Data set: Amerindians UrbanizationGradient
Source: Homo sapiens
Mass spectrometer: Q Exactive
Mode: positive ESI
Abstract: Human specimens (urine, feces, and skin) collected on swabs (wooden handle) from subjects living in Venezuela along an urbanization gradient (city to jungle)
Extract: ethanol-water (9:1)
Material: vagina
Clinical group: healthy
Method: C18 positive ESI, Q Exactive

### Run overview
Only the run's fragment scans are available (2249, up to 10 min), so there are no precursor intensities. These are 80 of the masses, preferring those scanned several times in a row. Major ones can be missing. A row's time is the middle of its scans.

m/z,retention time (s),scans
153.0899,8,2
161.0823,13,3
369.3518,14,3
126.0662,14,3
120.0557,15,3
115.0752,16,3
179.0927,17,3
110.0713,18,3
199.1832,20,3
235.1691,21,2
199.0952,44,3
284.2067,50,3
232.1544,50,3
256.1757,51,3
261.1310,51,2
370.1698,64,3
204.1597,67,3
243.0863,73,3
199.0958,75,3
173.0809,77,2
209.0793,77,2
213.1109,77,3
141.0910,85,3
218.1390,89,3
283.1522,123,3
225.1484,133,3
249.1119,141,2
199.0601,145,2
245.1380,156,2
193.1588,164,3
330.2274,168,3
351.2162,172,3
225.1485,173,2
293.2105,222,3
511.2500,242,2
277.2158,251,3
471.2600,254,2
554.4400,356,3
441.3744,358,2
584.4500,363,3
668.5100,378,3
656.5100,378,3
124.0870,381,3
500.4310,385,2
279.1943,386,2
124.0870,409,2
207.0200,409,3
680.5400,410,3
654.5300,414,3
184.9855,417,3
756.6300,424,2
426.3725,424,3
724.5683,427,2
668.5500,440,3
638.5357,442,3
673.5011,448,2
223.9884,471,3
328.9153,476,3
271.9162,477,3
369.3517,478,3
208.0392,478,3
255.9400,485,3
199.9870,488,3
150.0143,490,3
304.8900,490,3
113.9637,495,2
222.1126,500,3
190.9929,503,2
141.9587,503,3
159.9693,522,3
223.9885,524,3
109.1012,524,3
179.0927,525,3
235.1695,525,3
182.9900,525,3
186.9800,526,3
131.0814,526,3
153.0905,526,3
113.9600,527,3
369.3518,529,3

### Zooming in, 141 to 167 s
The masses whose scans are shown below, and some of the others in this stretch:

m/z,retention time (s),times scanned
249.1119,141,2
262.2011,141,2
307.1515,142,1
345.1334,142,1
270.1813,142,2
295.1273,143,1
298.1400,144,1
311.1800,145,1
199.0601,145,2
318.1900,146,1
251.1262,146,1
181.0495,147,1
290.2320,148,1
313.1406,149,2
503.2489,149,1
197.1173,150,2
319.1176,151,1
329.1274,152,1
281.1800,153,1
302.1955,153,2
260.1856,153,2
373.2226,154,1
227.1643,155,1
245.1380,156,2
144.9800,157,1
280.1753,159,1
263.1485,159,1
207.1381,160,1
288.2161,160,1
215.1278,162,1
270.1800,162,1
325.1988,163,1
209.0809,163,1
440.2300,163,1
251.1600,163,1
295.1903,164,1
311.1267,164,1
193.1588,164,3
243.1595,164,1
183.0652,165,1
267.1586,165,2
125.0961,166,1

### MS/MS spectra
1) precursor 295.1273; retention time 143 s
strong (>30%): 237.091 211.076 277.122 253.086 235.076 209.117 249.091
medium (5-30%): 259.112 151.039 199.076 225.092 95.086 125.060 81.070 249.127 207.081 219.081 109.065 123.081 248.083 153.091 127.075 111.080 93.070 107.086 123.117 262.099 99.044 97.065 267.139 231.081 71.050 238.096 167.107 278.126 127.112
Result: Fragments with one fitting formula: 127.112 C8H15O+, 127.075 C7H11O2+, 125.060 C7H9O2+, 123.117 C9H15+, 111.080 C7H11O+, 109.065 C7H9O+, 107.086 C8H11+, 99.044 C5H7O2+, 97.065 C6H9O+, 95.086 C7H11+, 93.070 C7H9+, 81.070 C6H9+, 71.050 C4H7O+.

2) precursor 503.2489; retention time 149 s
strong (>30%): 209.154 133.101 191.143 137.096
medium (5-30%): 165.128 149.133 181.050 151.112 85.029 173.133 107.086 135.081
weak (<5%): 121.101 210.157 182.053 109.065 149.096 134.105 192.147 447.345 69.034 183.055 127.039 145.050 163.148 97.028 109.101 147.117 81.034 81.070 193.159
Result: Tentatively CC1=C(C=CC(C)OC2OC(COC3OCC(O)C(O)C3O)C(O)C(O)C2O)C(C)(C)CC(=O)C1 or a related isomer (C24H38O11, [M+H]+).
Assigned peaks:
85.029 = C4H5O2+
107.086 = C8H11+
137.096 = C9H13O+
149.133 = C11H17+
151.112 = C10H15O+
165.128 = C11H17O+
173.133 = C13H17+
181.050 = C9H9O4+
191.143 = C13H19O+
209.154 = C13H21O2+
Structure candidates for C24H38O11 [M+H]+, most likely first:
CC1=C(C=CC(C)OC2OC(COC3OCC(O)C(O)C3O)C(O)C(O)C2O)C(C)(C)CC(=O)C1 0.25
CC1=CC(=O)CC(C)(C)C1C=CC(C)OC1OC(COC2OC(CO)C(O)C2O)C(O)C(O)C1O 0.07
CC1=C(C=CC(C)OC2OC(CO)C(O)C(O)C2OC2OCC(O)(CO)C2O)C(C)(C)CC(=O)C1 0.05
3-Oxo-alpha-ionol 9-[apiosyl-(1->6)-glucoside], CC1=CC(=O)CC(C)(C)C1C=CC(C)OC1OC(COC2OCC(O)(CO)C2O)C(O)C(O)C1O 0.03
other 0.60

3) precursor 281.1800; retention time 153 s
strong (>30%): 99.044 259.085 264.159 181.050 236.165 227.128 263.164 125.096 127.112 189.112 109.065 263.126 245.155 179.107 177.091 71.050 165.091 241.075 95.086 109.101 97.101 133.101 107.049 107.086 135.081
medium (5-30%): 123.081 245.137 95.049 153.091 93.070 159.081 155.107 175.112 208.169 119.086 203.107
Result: Fragments with one fitting formula: 119.086 C9H11+, 109.101 C8H13+, 107.086 C8H11+, 97.101 C7H13+, 95.086 C7H11+, 93.070 C7H9+, 71.050 C4H7O+.

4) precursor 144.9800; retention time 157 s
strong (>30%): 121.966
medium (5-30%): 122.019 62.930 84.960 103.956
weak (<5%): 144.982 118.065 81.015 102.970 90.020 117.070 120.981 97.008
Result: Reads as inorganic or metal-containing ion.

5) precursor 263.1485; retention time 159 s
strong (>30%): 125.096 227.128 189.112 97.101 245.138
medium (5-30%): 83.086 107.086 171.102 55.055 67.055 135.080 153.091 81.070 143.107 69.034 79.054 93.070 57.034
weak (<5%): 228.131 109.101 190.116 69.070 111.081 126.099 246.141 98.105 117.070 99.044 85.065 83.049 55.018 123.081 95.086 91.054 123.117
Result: Probably MG 9:1;O2, C12H22O6, as [M+H]+.
Assigned peaks:
55.055 = C4H7+
57.034 = C3H5O+
67.055 = C5H7+
69.034 = C4H5O+
79.054 = C6H7+
81.070 = C6H9+
83.086 = C6H11+
93.070 = C7H9+
97.101 = C7H13+
107.086 = C8H11+
109.101 = C8H13+
143.107 = C8H15O2+
153.091 = C9H13O2+
171.102 = C9H15O3+ (C3H8O3 lost)
189.112 = C9H17O4+ (C3H6O2 lost)
227.128 = C12H19O4+ (2 H2O lost)
245.138 = C12H21O5+ (H2O lost)

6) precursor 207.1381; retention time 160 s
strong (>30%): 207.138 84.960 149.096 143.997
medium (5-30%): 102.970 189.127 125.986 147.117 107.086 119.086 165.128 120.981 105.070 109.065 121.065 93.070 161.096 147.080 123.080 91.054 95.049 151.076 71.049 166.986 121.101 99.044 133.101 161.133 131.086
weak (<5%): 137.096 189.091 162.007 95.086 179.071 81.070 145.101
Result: Ion formula C13H19O2+; adduct and structure open.

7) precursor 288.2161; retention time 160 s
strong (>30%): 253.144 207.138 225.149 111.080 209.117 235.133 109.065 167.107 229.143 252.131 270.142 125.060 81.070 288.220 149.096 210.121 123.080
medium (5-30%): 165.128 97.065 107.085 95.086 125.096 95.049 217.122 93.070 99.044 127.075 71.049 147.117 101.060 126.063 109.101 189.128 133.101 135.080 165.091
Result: Tentative composition C15H30NO4+. A better scan would help confirm this.
Assigned peaks:
71.049 = C4H7O+
81.070 = C6H9+
93.070 = C7H9+
95.049 = C6H7O+
95.086 = C7H11+
97.065 = C6H9O+
99.044 = C5H7O2+
101.060 = C5H9O2+
107.085 = C8H11+
109.065 = C7H9O+
109.101 = C8H13+
111.080 = C7H11O+
125.060 = C7H9O2+
127.075 = C7H11O2+
147.117 = C11H15+
189.128 = C13H17O+
207.138 = C13H19O2+
225.149 = C13H21O3+
229.143 = C12H21O4+ (C3H9N lost)
288.220 = C15H30NO4+ precursor

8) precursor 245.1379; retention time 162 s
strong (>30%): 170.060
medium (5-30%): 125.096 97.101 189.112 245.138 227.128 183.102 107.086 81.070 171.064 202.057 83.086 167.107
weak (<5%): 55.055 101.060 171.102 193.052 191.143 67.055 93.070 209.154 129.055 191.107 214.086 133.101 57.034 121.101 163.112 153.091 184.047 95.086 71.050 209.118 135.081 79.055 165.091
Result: Elutes with scan 5, and the two masses fit one molecule, C12H22O6, as [M+H]+ there and [M+H-H2O]+ here. The ion is then C12H21O5+.

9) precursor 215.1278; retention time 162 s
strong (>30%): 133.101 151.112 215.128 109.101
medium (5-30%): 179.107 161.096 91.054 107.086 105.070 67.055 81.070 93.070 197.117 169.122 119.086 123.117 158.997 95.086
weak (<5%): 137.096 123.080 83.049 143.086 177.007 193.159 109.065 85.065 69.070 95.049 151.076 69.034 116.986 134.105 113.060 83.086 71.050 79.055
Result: A weak lead: FA 11:2;O2, C11H18O4, [M+H]+.
Assigned peaks:
67.055 = C5H7+
81.070 = C6H9+
83.049 = C5H7O+
85.065 = C5H9O+
91.054 = C7H7+
93.070 = C7H9+
95.086 = C7H11+
105.070 = C8H9+
107.086 = C8H11+
109.065 = C7H9O+
109.101 = C8H13+
119.086 = C9H11+
123.117 = C9H15+ (C2H4O4 lost)
137.096 = C9H13O+ (C2H6O3 lost)
143.086 = C11H11+
151.112 = C10H15O+ (CH2O2 + H2O lost)
161.096 = C11H13O+ (3 H2O lost)
169.122 = C10H17O2+ (CH2O2 lost)
179.107 = C11H15O2+ (2 H2O lost)
197.117 = C11H17O3+ (H2O lost)
215.128 = C11H19O4+ precursor

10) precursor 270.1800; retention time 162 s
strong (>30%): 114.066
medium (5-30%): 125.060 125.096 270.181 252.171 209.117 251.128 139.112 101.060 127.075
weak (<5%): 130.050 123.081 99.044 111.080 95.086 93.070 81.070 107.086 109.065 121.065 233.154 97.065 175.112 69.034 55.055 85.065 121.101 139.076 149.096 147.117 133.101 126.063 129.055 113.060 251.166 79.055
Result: Likely formula C13H23N3O3 ([M+H]+, ion C13H24N3O3+).
Assigned peaks:
101.060 = C5H9O2+
114.066 = C4H8N3O+
125.060 = C7H9O2+
127.075 = C7H11O2+
130.050 = C5H8NO3+
139.112 = C9H15O+
209.117 = C12H17O3+ (CH7N3 lost)
252.171 = C13H22N3O2+ (H2O lost)
270.181 = C13H24N3O3+ precursor

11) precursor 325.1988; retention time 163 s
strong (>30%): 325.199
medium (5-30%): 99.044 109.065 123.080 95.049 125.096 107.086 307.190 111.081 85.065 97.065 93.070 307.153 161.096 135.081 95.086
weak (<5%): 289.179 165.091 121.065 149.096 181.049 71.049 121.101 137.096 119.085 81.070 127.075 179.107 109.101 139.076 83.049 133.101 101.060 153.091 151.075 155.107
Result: Losses from the precursor: 2 H2O to 289.179. Fragments with one fitting formula: 155.107 C9H15O2+, 127.075 C7H11O2+, 121.065 C8H9O+, 119.085 C9H11+, 111.081 C7H11O+, 109.101 C8H13+, 109.065 C7H9O+, 107.086 C8H11+, 101.060 C5H9O2+, 99.044 C5H7O2+, 97.065 C6H9O+, 95.086 C7H11+, 95.049 C6H7O+, 93.070 C7H9+, 85.065 C5H9O+, 83.049 C5H7O+, 81.070 C6H9+, 71.049 C4H7O+.

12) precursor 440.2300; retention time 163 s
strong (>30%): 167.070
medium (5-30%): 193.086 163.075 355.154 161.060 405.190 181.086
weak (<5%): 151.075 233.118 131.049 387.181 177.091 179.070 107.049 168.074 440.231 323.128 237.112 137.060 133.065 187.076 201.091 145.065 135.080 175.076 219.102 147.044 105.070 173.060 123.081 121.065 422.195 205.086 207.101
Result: Tentatively 5,5'-Dimethoxysecoisolariciresinol, COc1cc(CC(CO)C(CO)Cc2cc(OC)c(O)c(OC)c2)cc(OC)c1O (C22H30O8, [M+NH4]+).
Assigned peaks:
131.049 = C9H7O+
151.075 = C9H11O2+
161.060 = C10H9O2+
163.075 = C10H11O2+
167.070 = C9H11O3+
181.086 = C10H13O3+
193.086 = C11H13O3+
233.118 = C14H17O3+
355.154 = C21H23O5+
387.181 = C22H27O6+ (2 H2O + NH3 lost)
405.190 = C22H29O7+ (H2O + NH3 lost)
440.231 = C22H34NO8+ precursor
Structure candidates for C22H30O8 [M+NH4]+, most likely first:
5,5'-Dimethoxysecoisolariciresinol, COc1cc(CC(CO)C(CO)Cc2cc(OC)c(O)c(OC)c2)cc(OC)c1O 0.54
other 0.46

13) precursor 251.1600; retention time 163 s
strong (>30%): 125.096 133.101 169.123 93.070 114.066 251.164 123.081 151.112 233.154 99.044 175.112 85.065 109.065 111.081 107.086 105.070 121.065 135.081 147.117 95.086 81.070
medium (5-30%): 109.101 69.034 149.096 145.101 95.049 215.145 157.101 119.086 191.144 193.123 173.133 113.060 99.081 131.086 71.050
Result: Fragments with one fitting formula: 173.133 C13H17+, 169.123 C10H17O2+, 114.066 C4H8N3O+, 113.060 C6H9O2+, 111.081 C7H11O+, 109.101 C8H13+, 99.081 C6H11O+, 99.044 C5H7O2+, 95.086 C7H11+, 85.065 C5H9O+, 71.050 C4H7O+. Candidate ion formulas, none certain: C10H23N2O5+, score 0.11.

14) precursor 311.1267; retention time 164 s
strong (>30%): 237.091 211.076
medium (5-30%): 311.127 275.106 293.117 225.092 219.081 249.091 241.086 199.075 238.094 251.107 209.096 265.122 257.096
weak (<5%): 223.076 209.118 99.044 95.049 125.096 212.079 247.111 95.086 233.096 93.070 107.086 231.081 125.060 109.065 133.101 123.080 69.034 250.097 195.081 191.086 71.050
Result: Likely formula C19H18O4 ([M+H]+, ion C19H19O4+).
Assigned peaks:
95.049 = C6H7O+
99.044 = C5H7O2+
199.075 = C13H11O2+
209.096 = C15H13O+
211.076 = C14H11O2+
219.081 = C16H11O+ (C3H8O3 lost)
223.076 = C15H11O2+ (C4H8O2 lost)
225.092 = C15H13O2+ (C4H6O2 lost)
237.091 = C16H13O2+ (C3H6O2 lost)
241.086 = C15H13O3+ (C4H6O lost)
249.091 = C17H13O2+ (C2H6O2 lost)
251.107 = C17H15O2+ (C2H4O2 lost)
257.096 = C19H13O+ (3 H2O lost)
265.122 = C18H17O2+ (CH2O2 lost)
275.106 = C19H15O2+ (2 H2O lost)
293.117 = C19H17O3+ (H2O lost)
311.127 = C19H19O4+ precursor
Structure candidates for C19H18O4 [M+H]+, most likely first:
O=C1CCc2ccc(O)c(c2)-c2cc(ccc2O)CCC2OC12 0.18
O=C1C=CCCc2ccc(O)c(c2)-c2cc(ccc2O)CC1O 0.07
O=C1Cc2ccc(O)c(c2)-c2cc(ccc2O)CCCC2OC12 0.05
O=C1C=CC(O)Cc2ccc(O)c(c2)-c2cc(ccc2O)CC1 0.03
other 0.67

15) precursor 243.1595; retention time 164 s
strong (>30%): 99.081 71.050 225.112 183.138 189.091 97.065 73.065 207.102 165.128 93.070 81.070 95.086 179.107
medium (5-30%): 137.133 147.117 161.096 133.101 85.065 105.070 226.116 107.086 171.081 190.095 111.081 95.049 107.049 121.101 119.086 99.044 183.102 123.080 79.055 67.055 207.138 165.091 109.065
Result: Likely formula C13H22O4 ([M+H]+, ion C13H23O4+).
Assigned peaks:
67.055 = C5H7+
71.050 = C4H7O+
73.065 = C4H9O+
79.055 = C6H7+
81.070 = C6H9+
85.065 = C5H9O+
93.070 = C7H9+
95.049 = C6H7O+
95.086 = C7H11+
97.065 = C6H9O+
99.044 = C5H7O2+
99.081 = C6H11O+
105.070 = C8H9+
107.049 = C7H7O+
107.086 = C8H11+
109.065 = C7H9O+
111.081 = C7H11O+
119.086 = C9H11+
137.133 = C10H17+
147.117 = C11H15+
161.096 = C11H13O+
165.091 = C10H13O2+
165.128 = C11H17O+ (C2H6O3 lost)
179.107 = C11H15O2+
183.102 = C10H15O3+ (C3H8O lost)
183.138 = C11H19O2+ (C2H4O2 lost)
207.138 = C13H19O2+ (2 H2O lost)

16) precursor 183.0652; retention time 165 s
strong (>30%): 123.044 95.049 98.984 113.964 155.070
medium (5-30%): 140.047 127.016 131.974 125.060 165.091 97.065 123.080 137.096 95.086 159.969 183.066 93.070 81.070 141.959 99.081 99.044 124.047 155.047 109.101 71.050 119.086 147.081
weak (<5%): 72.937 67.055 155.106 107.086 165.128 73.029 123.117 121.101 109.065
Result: Tentatively Syringaldehyde, COc1cc(C=O)cc(OC)c1O or a related isomer (C9H10O4, [M+H]+).
Assigned peaks:
67.055 = C5H7+
71.050 = C4H7O+
81.070 = C6H9+
93.070 = C7H9+ (C2H2O4 lost)
95.049 = C6H7O+ (C3H4O3 lost)
95.086 = C7H11+ (C2O4 lost)
97.065 = C6H9O+ (C3H2O3 lost)
99.044 = C5H7O2+ (C4H4O2 lost)
99.081 = C6H11O+ (C3O3 lost)
123.044 = C7H7O2+ (C2H4O2 lost)
125.060 = C7H9O2+ (C2H2O2 lost)
140.047 = C7H8O3+•
155.070 = C8H11O3+ (CO lost)
183.066 = C9H11O4+ precursor
Structure candidates for C9H10O4 [M+H]+, most likely first:
Syringaldehyde, COc1cc(C=O)cc(OC)c1O 0.10
other 0.90

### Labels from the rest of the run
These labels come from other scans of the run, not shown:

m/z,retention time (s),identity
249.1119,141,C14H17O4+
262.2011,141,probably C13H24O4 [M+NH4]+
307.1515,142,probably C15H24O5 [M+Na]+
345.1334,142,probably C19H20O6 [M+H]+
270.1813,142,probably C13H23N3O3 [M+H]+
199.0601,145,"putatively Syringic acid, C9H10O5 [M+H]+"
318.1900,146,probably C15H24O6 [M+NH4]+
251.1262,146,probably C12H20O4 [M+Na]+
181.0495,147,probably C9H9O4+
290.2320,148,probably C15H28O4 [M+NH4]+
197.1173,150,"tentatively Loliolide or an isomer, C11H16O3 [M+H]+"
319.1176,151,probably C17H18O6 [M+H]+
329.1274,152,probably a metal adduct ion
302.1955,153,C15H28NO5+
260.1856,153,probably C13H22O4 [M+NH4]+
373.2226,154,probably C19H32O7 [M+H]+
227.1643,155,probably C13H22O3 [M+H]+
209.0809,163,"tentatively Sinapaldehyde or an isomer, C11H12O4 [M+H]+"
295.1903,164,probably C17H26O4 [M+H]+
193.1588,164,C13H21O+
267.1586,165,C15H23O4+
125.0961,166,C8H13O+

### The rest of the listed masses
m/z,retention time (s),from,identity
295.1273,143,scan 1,not assigned
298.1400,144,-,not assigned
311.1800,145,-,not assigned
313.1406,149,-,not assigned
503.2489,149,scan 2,"tentatively CC1=C(C=CC(C)OC2OC(COC3OCC(O)C(O)C3O)C(O)C(O)C2O)C(C)(C)CC(=O)C1 or an isomer, C24H38O11 [M+H]+"
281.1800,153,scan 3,not assigned
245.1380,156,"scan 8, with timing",probably [M+H-H2O]+ of the molecule that gives 263.1485 (likely MG 9:1;O2)
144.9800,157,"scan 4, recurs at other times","probably an inorganic or metal-containing ion (perhaps background, or a peak's tail)"
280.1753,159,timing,probably [M+NH4]+ of the molecule that gives 263.1485 (likely MG 9:1;O2)
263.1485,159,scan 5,"likely MG 9:1;O2, C12H22O6 [M+H]+"
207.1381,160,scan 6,probably C13H19O2+
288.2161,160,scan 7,tentatively C15H30NO4+
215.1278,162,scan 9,"tentatively FA 11:2;O2, C11H18O4 [M+H]+"
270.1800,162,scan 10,probably C13H23N3O3 [M+H]+
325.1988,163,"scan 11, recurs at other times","not assigned (perhaps background, or a peak's tail)"
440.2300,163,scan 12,"tentatively 5,5'-Dimethoxysecoisolariciresinol, C22H30O8 [M+NH4]+"
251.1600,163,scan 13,not assigned
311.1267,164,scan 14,probably C19H18O4 [M+H]+
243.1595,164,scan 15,probably C13H22O4 [M+H]+
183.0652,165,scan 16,"tentatively Syringaldehyde or an isomer, C9H10O4 [M+H]+"

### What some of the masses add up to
- At 159 s, 3 masses probably come from one molecule, likely MG 9:1;O2 (C12H22O6): 263.1485 [M+H]+, 280.1753 [M+NH4]+ and 245.1380 [M+H-H2O]+.